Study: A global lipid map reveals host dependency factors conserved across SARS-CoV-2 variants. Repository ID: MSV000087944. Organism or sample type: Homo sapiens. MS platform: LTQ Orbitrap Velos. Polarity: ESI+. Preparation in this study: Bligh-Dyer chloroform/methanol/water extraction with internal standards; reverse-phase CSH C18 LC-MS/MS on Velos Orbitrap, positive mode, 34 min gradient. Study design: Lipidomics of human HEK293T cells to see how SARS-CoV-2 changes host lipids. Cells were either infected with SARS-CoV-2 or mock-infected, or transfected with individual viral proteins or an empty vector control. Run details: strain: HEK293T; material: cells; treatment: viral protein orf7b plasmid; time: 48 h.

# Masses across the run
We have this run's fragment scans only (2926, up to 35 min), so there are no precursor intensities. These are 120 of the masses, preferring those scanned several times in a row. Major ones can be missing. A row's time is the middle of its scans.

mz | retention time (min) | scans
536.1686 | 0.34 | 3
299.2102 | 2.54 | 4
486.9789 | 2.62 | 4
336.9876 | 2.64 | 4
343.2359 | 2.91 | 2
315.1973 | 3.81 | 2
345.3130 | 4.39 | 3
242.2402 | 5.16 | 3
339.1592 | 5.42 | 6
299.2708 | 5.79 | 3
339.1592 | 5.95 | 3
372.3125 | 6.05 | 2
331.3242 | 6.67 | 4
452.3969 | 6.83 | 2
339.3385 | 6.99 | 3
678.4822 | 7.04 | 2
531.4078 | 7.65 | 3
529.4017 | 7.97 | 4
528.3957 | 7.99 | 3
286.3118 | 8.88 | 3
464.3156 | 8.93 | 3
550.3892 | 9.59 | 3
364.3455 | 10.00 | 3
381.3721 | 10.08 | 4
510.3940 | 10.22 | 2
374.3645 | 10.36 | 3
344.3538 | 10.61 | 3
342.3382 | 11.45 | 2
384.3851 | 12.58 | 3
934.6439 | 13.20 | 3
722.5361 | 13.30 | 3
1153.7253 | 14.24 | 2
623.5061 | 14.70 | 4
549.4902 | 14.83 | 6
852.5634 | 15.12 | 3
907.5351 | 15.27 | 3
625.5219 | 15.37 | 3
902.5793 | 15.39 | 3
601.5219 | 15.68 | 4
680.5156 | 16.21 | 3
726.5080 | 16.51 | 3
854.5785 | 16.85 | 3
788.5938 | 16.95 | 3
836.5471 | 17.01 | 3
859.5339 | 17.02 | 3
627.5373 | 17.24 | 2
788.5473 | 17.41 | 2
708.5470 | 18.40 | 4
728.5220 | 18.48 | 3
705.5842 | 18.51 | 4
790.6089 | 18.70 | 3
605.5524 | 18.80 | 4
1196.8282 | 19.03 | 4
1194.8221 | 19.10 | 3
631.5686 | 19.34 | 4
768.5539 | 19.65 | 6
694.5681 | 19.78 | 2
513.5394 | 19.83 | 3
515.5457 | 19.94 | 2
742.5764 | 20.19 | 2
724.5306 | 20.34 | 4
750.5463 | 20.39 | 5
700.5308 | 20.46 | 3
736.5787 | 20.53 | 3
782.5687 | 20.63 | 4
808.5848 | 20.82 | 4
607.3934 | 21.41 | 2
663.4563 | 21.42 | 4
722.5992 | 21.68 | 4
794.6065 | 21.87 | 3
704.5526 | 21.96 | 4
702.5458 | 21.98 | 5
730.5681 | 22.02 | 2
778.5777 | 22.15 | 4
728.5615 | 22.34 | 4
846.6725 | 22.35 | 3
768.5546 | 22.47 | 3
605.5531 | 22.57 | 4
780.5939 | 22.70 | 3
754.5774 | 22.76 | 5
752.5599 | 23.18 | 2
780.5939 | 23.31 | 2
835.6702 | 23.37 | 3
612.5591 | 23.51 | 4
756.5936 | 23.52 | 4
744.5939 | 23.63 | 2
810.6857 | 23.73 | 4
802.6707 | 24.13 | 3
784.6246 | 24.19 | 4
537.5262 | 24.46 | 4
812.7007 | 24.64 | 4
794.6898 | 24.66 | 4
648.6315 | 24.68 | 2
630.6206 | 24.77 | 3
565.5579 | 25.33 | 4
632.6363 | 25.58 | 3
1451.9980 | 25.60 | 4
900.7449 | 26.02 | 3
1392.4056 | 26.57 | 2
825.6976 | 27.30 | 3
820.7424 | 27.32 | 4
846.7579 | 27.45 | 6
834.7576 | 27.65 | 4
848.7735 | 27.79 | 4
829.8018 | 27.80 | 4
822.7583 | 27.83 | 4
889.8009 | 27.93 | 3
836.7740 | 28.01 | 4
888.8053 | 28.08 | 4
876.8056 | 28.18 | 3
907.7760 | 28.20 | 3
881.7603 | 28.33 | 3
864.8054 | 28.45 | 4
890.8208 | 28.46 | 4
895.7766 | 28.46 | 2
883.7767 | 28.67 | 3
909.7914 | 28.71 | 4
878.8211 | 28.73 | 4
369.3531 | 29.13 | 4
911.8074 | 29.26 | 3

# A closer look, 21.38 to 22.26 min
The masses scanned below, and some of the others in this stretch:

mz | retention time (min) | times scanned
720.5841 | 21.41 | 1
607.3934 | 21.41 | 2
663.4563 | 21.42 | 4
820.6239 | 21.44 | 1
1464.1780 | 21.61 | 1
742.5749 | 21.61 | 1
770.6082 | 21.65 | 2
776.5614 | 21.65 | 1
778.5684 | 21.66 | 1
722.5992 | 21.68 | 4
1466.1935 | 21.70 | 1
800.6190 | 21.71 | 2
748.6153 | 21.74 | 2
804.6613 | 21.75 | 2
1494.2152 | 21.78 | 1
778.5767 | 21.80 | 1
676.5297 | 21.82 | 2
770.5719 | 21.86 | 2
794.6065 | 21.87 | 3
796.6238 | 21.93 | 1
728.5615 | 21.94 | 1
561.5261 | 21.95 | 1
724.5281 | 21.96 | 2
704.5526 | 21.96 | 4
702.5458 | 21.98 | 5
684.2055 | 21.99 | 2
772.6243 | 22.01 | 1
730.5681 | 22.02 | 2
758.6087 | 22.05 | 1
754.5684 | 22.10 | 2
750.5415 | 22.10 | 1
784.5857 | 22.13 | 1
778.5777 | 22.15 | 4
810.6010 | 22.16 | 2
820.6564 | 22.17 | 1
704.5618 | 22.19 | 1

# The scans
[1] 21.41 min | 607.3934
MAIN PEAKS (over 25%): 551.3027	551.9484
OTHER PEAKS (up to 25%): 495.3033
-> Ion formula probably C38H56O4P+. This scan alone may not settle the call. Some main peaks are unassigned, so the spectrum may be mixed.

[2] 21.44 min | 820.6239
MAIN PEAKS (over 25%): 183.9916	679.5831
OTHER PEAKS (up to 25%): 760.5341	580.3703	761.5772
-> Ion formula probably C48H87NO7P+. This scan alone may not settle the call.

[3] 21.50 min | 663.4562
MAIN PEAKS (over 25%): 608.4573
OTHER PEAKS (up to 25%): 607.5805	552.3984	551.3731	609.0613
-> The ion is C42H64O4P+. This scan alone may not settle the call. Some main peaks are unassigned, so the spectrum may be mixed.

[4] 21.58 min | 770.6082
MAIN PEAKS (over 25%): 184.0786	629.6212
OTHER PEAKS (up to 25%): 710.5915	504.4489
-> The ion is C44H85NO7P+. Some main peaks are unassigned, so the spectrum may be mixed.

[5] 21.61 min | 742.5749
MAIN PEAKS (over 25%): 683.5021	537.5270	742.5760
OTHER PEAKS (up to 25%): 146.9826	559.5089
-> Ion C40H82NNaO7P+, likely [M+Na]+ of C40H82NO7P; structure open. (p = 0.95). Likely class: Glycerophospholipids.
Fragment ions:
m/z 146.9826 C2H5NaO4P+
m/z 537.5270 C35H69O3+
m/z 559.5089 C35H68NaO3+
m/z 683.5021 C37H73NaO7P+ (loss of C3H9N)
m/z 742.5760 precursor

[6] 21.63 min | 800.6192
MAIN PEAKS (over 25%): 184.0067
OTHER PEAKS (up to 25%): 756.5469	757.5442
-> Ion formula probably C45H87NO8P+.

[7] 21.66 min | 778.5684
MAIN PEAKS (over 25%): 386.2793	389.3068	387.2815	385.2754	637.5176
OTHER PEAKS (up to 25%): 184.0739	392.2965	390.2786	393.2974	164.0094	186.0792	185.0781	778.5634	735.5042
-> Ion formula probably C45H79NO7P+. The selected precursor is its M+2 isotope peak.

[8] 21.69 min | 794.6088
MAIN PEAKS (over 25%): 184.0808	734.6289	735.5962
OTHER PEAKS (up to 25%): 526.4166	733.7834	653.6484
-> Ion formula probably C46H85NO7P+. This scan alone may not settle the call.

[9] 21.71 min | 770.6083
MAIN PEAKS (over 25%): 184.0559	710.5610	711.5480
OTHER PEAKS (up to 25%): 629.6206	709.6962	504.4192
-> Ion formula probably C44H85NO7P+. This scan alone may not settle the call. Some main peaks are unassigned, so the spectrum may be mixed.

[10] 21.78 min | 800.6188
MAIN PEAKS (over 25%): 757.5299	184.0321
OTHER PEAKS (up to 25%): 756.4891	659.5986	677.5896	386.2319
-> Ion formula probably C45H87NO8P+. This scan alone may not settle the call. Some main peaks are unassigned, so the spectrum may be mixed.

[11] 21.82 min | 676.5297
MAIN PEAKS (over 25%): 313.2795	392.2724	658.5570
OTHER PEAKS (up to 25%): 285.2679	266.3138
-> The ion is C37H75NO7P+. This scan alone may not settle the call.

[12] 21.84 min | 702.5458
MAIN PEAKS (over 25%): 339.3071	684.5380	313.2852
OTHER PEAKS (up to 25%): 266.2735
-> The ion is C39H77NO7P+. This scan alone may not settle the call. (p = 0.97).
Fragment ions:
m/z 339.3071 C25H39+
m/z 684.5380 C39H75NO6P+ (loss of H2O)

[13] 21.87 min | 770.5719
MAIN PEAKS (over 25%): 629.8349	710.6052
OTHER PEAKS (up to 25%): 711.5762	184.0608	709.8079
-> Ion formula probably C43H81NO8P+. Some main peaks are unassigned, so the spectrum may be mixed.

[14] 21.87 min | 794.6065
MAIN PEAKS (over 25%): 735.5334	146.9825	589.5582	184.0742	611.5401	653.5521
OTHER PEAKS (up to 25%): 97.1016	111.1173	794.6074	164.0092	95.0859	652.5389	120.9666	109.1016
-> A weak lead: PC O-36:2, C44H86NO7P, [M+Na]+. (p = 0.64).
Fragment ions:
m/z 95.0859 C7H11+
m/z 97.1016 C7H13+
m/z 109.1016 C8H13+
m/z 111.1173 C8H15+
m/z 146.9825 C2H5NaO4P+
m/z 164.0092 C2H8NNaO4P+
m/z 589.5582 C39H73O3+
m/z 611.5401 C39H72NaO3+
m/z 735.5334 C41H77NaO7P+ (loss of C3H9N)
m/z 794.6074 precursor

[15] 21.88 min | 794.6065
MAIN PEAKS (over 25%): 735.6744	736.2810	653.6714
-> The ion is C44H86NNaO7P+. This scan alone may not settle the call. Some main peaks are unassigned, so the spectrum may be mixed.

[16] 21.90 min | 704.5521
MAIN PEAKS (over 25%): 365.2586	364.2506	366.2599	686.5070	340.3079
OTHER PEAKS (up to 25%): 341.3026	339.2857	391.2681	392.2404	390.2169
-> Ion formula probably C39H77NO7P+. The selected precursor is its M+2 isotope peak.

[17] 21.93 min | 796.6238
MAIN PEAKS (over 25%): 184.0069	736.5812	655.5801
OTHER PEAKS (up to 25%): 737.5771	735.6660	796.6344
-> Ion formula probably C46H87NO7P+. This scan alone may not settle the call. (p = 0.77).
Fragment ions:
m/z 655.5801 C40H80O4P+
m/z 736.5812 C44H81O6P+•
m/z 737.5771 C43H80NO6P+•
m/z 796.6344 precursor

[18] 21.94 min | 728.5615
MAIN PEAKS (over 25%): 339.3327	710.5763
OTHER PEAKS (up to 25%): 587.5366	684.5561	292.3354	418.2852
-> Ion formula probably C41H79NO7P+. This scan alone may not settle the call. Some main peaks are unassigned, so the spectrum may be mixed.

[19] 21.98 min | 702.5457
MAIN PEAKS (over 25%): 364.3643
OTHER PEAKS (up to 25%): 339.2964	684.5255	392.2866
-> Ion formula probably C39H77NO7P+. Some main peaks are unassigned, so the spectrum may be mixed.

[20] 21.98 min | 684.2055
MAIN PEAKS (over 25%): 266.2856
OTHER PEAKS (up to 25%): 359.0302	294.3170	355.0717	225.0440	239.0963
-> Reads as siloxane background ion. (p = 0.95)

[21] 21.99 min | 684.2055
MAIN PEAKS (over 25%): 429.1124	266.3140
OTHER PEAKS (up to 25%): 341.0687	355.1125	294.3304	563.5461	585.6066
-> Reads as siloxane background ion. This scan alone may not settle the call. (p = 0.93)

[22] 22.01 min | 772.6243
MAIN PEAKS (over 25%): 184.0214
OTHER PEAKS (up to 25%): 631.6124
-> Ion formula probably C44H87NO7P+. This scan alone may not settle the call. Some main peaks are unassigned, so the spectrum may be mixed.

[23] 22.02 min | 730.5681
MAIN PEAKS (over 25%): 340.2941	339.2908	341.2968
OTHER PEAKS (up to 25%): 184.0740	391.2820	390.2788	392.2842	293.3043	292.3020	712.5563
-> Ion formula probably C41H79NO7P+. The selected precursor is its M+2 isotope peak.

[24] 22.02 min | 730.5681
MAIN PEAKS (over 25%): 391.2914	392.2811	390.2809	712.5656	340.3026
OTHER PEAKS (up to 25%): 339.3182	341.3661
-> Ion formula probably C41H79NO7P+. The selected precursor is its M+2 isotope peak. (p = 0.54)

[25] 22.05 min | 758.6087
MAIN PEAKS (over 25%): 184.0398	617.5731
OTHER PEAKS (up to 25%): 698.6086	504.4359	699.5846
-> Ion formula probably C43H85NO7P+. (p = 0.57).
Fragment ions:
m/z 184.0398 C11H6NO2+

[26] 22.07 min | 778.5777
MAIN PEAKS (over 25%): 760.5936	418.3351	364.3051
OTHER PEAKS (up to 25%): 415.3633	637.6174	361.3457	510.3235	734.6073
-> Ion formula probably C45H81NO7P+.

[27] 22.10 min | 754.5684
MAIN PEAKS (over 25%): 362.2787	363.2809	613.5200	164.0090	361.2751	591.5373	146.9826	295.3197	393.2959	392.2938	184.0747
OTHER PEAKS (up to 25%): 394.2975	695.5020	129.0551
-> Small ions: 129.0551 C6H9O3+.

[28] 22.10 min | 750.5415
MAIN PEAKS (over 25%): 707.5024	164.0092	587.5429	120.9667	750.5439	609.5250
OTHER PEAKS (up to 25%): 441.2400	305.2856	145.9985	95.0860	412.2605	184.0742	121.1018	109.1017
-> Small ions: 95.0860 C7H11+. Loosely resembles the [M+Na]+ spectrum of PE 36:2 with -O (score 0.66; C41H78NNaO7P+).

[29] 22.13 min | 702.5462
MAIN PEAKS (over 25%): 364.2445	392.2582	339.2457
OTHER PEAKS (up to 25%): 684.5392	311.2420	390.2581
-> Ion formula probably C39H77NO7P+. This scan alone may not settle the call.

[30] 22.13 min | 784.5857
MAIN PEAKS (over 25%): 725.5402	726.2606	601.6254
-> Ion formula probably C42H84NNaO8P+. This scan alone may not settle the call.

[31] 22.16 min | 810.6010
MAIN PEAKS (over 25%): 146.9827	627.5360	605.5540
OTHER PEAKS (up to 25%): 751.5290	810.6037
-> The ion is C44H86NNaO8P+. This scan alone may not settle the call. (p = 0.92).
Fragment ions:
m/z 146.9827 C2H5NaO4P+
m/z 605.5540 C39H73O4+
m/z 751.5290 C41H77NaO8P+ (loss of C3H9N)
m/z 810.6037 precursor

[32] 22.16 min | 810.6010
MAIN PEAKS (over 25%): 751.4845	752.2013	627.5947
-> The ion is C44H86NNaO8P+. This scan alone may not settle the call. Some main peaks are unassigned, so the spectrum may be mixed.

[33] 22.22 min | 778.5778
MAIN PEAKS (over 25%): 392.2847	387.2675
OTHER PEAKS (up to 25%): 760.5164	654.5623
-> A weak lead: PE 40:4, C45H82NO8P, [M+H-H2O]+. This scan alone may not settle the call. (p = 0.66).
Fragment ions:
m/z 387.2675 C21H40O4P+
m/z 654.5623 C39H77NO4P+

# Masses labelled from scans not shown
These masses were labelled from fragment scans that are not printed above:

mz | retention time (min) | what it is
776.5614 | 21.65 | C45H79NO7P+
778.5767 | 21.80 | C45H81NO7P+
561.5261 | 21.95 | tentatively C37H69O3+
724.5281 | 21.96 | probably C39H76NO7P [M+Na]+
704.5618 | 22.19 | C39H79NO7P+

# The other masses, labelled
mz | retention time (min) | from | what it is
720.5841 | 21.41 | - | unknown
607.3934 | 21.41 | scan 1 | tentatively C38H56O4P+ (the spectrum may be mixed)
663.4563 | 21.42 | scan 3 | probably C42H64O4P+ (the spectrum may be mixed)
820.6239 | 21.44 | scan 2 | tentatively C48H87NO7P+
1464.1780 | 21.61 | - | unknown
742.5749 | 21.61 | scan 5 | probably C40H82NO7P [M+Na]+
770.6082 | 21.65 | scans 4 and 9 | probably C44H85NO7P+ (the spectrum may be mixed)
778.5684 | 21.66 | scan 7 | perhaps an isotope peak of C45H79NO7P+
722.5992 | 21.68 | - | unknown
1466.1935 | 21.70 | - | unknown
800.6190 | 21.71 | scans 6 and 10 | tentatively C45H87NO8P+
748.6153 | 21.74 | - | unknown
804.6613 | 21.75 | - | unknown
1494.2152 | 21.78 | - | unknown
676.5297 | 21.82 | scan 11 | probably C37H75NO7P+
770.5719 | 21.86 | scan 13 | tentatively C43H81NO8P+ (the spectrum may be mixed)
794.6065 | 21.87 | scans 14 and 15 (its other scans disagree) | tentatively PC O-36:2, C44H86NO7P [M+Na]+
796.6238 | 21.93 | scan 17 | tentatively C46H87NO7P+
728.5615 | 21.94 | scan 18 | tentatively C41H79NO7P+ (the spectrum may be mixed)
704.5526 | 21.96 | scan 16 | perhaps an isotope peak of C39H77NO7P+
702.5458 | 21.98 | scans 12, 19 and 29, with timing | probably [M+H]+ of the molecule that gives 724.5281 (C39H76NO7P)
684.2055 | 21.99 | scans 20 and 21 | probably a siloxane background ion
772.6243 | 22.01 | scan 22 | tentatively C44H87NO7P+ (the spectrum may be mixed)
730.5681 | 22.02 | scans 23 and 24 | perhaps an isotope peak of C41H79NO7P+
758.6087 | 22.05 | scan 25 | tentatively C43H85NO7P+
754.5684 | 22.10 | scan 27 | unknown
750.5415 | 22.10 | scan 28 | unknown
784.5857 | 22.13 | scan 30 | tentatively C42H84NNaO8P+
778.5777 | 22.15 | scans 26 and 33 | tentatively PE 40:4, C45H82NO8P [M+H-H2O]+
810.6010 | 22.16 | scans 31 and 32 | probably C44H86NNaO8P+
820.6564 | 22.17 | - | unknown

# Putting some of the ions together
- At 21.96 min, 2 masses probably come from one molecule, C39H76NO7P: 724.5281 [M+Na]+ and 702.5458 [M+H]+.